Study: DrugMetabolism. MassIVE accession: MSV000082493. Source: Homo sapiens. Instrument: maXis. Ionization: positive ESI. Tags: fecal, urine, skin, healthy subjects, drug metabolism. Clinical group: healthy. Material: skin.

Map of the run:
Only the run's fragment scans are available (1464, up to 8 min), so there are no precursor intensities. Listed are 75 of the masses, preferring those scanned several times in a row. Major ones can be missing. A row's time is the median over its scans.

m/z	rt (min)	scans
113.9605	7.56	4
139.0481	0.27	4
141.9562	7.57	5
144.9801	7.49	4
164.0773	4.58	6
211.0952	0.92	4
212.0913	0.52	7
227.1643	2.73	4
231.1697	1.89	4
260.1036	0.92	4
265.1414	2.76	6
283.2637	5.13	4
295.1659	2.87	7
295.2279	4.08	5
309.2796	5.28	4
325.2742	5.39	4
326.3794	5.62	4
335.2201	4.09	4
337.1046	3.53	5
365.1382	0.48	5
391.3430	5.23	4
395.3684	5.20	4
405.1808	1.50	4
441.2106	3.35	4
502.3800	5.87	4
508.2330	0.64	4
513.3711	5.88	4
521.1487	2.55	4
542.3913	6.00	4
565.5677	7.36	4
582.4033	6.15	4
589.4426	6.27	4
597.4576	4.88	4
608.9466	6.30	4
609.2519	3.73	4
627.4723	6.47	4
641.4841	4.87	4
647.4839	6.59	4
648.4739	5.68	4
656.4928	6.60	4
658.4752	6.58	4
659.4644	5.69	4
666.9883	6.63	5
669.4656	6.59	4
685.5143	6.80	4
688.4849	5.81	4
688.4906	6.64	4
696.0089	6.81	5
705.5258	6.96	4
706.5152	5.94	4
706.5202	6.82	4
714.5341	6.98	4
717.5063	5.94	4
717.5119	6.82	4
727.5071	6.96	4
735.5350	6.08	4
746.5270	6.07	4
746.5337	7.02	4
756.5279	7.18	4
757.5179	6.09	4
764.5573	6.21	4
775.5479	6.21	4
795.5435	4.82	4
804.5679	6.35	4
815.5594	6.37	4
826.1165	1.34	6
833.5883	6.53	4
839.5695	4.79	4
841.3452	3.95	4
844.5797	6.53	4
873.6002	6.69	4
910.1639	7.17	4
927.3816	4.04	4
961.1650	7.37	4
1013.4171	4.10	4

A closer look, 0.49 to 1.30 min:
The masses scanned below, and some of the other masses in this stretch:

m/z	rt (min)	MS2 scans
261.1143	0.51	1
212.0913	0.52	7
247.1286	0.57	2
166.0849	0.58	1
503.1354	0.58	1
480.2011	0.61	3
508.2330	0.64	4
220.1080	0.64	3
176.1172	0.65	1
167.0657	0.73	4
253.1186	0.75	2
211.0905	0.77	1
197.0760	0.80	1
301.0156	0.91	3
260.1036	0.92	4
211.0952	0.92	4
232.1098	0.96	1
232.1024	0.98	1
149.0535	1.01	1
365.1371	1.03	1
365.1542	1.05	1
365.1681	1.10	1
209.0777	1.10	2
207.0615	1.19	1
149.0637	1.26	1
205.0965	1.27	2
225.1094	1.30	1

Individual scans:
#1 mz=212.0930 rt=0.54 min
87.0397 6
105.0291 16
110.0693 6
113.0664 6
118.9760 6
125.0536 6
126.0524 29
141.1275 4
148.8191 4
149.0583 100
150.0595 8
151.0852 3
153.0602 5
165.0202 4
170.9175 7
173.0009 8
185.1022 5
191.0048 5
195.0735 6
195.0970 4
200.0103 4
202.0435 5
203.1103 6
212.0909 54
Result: Best ion formula, uncertain: C10H14NO4+. Estimated probability 0.60.
Fragment ions:
  149.0583 C9H9O2+
  212.0909 C10H14NO4+ precursor
Chance of each structure for C10H10O4 [M+NH4]+:
  2-formyloxyethyl benzoate, O=COCCOC(=O)c1ccccc1 (in silico) 15%
  something else 85%

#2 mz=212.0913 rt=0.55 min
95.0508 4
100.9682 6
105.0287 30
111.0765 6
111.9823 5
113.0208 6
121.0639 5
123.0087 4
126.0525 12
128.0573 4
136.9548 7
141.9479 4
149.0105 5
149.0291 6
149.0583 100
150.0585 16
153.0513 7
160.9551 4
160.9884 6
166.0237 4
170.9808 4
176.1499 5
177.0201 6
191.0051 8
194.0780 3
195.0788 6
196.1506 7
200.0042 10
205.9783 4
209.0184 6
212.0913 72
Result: Best ion formula, uncertain: C10H14NO4+. Estimated probability 0.55.
Fragment ions:
  121.0639 C8H9O+
  149.0583 C9H9O2+
  212.0913 C10H14NO4+ precursor

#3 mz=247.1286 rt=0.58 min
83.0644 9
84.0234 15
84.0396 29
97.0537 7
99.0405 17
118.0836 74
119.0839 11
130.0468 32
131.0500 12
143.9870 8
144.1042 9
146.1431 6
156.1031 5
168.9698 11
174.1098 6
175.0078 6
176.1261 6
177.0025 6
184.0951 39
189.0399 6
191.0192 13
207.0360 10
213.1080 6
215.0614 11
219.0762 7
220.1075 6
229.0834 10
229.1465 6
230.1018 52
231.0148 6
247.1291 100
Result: Best ion formula, uncertain: C10H19N2O5+.

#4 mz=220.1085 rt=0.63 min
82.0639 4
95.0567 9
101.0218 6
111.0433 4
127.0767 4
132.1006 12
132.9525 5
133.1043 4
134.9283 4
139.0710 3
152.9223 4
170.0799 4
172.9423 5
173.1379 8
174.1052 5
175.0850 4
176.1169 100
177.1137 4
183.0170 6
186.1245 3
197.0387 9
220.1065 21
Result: Mass differences fit CO2 to 176.1169. Tentative formulas, best first: C11H14N3O2+, score 0.52. The first would be C11H13N3O2 as [M+H]+. Assuming C11H14N3O2+: fragment formulas: 176.1169 C10H14N3+, 175.0850 C10H11N2O+, 82.0639 C5H8N+.

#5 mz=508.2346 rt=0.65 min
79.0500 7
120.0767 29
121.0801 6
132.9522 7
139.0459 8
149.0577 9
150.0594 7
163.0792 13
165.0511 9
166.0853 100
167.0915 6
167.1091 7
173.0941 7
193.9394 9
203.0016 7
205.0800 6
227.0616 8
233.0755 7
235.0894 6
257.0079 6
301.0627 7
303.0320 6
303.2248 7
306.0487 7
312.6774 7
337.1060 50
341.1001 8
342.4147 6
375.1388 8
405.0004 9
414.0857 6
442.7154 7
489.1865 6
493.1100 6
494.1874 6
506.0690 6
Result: Tentative formulas, best first: C24H39NNaO7S+, score 0.09.

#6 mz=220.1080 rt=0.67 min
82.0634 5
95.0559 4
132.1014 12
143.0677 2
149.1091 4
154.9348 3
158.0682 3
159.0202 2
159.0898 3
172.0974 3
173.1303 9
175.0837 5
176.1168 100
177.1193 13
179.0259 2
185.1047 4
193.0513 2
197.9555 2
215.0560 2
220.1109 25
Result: Mass differences fit CO2 to 176.1168. Tentative formulas, best first: C11H14N3O2+, score 0.25.

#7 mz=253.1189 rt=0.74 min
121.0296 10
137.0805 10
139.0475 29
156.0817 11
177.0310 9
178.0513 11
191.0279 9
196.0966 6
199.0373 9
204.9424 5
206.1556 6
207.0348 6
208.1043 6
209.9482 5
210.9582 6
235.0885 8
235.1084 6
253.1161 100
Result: Best ion formula, uncertain: C12H17N2O4+. A better scan would help confirm this.

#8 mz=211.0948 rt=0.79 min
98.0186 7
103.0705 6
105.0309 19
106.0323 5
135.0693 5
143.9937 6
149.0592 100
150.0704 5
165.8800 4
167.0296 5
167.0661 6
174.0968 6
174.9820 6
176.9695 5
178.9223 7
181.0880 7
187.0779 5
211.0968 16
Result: Likely 2-(2-Hydroxyethoxy)ethyl benzoate, O=C(OCCOCCO)c1ccccc1 (C11H14O4, [M+H]+). A better scan would help confirm this. Estimated probability 0.77.
Fragment ions:
  149.0592 C9H9O2+ (*CCOC(=O)c1ccccc1)
  211.0968 C11H15O4+ precursor
Chance of each structure for C11H14O4 [M+H]+:
  2-(2-Hydroxyethoxy)ethyl benzoate, O=C(OCCOCCO)c1ccccc1 77%
  something else 23%

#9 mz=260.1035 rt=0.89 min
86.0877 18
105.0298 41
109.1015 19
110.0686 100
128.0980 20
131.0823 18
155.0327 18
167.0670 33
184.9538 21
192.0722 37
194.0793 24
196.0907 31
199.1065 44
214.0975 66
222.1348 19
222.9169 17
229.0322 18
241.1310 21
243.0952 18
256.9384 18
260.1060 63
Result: Mass differences fit CH2O2 to 214.0975. By mass alone: 109.1015 C8H13+.

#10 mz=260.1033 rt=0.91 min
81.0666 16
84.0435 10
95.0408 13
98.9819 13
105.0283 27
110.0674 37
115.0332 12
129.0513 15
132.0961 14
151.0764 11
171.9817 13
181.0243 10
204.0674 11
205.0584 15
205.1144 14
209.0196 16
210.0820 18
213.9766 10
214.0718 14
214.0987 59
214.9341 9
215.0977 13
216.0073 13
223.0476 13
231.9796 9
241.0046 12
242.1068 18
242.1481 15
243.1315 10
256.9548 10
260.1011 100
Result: [M+H]+ of C13H13N3O3; a weak lead is 2-benzamido-3-(1H-imidazol-5-yl)propanoic acid, O=C(NC(Cc1cnc[nH]1)C(=O)O)c1ccccc1 or something close to it.

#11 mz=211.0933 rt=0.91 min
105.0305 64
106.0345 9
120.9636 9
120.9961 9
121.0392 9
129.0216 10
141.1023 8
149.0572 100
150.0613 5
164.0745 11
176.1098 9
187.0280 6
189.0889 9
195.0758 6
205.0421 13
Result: Best ion formula, uncertain: C9H16NaO4+. A better scan would help confirm this. Estimated probability 0.80.
Fragment ions:
  105.0305 C5H6NaO+
  149.0572 C7H10NaO2+

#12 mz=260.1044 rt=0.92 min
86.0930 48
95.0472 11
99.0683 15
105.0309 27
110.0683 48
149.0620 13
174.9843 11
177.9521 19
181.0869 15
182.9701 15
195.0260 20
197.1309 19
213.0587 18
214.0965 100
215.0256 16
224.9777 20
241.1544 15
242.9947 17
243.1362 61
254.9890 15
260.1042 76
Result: Best ion formula, uncertain: C13H14N3O3+. A better scan would help confirm this.

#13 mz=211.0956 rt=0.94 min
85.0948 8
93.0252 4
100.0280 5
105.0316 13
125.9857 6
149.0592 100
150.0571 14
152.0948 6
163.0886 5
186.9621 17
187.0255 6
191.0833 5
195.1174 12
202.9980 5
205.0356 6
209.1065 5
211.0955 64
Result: Tentatively 2-(2-Hydroxyethoxy)ethyl benzoate, O=C(OCCOCCO)c1ccccc1 (C11H14O4, [M+H]+). Estimated probability 0.58. Likely class: Benzene and substituted derivatives. A better scan would help confirm this.
Fragment ions:
  105.0316 C7H5O+
  149.0592 C9H9O2+
  211.0955 C11H15O4+ precursor
Chance of each structure for C11H14O4 [M+H]+:
  2-(2-Hydroxyethoxy)ethyl benzoate, O=C(OCCOCCO)c1ccccc1 58%
  something else 42%

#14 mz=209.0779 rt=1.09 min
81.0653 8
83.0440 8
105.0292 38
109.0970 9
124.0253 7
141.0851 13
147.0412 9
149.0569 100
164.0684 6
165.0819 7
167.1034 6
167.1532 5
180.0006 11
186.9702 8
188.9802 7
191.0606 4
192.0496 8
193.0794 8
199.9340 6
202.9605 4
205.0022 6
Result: Best ion formula, uncertain: C9H14NaO4+. A better scan would help confirm this. Estimated probability 0.82.
Fragment ions:
  105.0292 C5H6NaO+
  147.0412 C7H8NaO2+
  149.0569 C7H10NaO2+

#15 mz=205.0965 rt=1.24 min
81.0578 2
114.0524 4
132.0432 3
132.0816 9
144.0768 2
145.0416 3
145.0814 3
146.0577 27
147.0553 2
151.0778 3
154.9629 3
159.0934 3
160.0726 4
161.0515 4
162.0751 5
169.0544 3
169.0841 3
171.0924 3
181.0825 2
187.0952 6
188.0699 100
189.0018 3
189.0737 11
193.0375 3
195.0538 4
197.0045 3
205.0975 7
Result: Likely Tryptophan, NC(Cc1c[nH]c2ccccc12)C(=O)O (C11H12N2O2, [M+H]+). A better scan would help confirm this. Estimated probability 0.87.
Fragment ions:
  132.0816 C9H10N+ (*Cc1c[nH]c2ccccc12)
  146.0577 C9H8NO+
  188.0699 C11H10NO2+
  205.0975 C11H13N2O2+ precursor
Chance of each structure for C11H12N2O2 [M+H]+:
  Tryptophan, NC(Cc1c[nH]c2ccccc12)C(=O)O 87%
  something else 13%

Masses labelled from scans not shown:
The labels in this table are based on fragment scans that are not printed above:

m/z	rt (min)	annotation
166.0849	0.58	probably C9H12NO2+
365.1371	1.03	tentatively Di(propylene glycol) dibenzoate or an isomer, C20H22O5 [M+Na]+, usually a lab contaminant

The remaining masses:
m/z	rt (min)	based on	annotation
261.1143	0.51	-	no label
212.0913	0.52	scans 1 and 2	tentatively C10H14NO4+
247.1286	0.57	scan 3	tentatively C10H19N2O5+
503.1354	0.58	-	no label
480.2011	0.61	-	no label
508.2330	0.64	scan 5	no label
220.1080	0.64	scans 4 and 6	no label
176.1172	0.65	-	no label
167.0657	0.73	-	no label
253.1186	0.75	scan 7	tentatively C12H17N2O4+
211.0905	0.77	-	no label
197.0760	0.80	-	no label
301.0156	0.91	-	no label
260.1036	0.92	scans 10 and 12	tentatively 2-benzamido-3-(1H-imidazol-5-yl)propanoic acid or an isomer, C13H13N3O3 [M+H]+
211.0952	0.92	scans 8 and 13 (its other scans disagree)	likely 2-(2-Hydroxyethoxy)ethyl benzoate, C11H14O4 [M+H]+, usually a lab contaminant
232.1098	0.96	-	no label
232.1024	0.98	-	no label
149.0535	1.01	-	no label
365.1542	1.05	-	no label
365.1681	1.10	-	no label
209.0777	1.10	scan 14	tentatively C9H14NaO4+
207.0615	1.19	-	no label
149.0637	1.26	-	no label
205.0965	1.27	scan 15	likely Tryptophan, C11H12N2O2 [M+H]+
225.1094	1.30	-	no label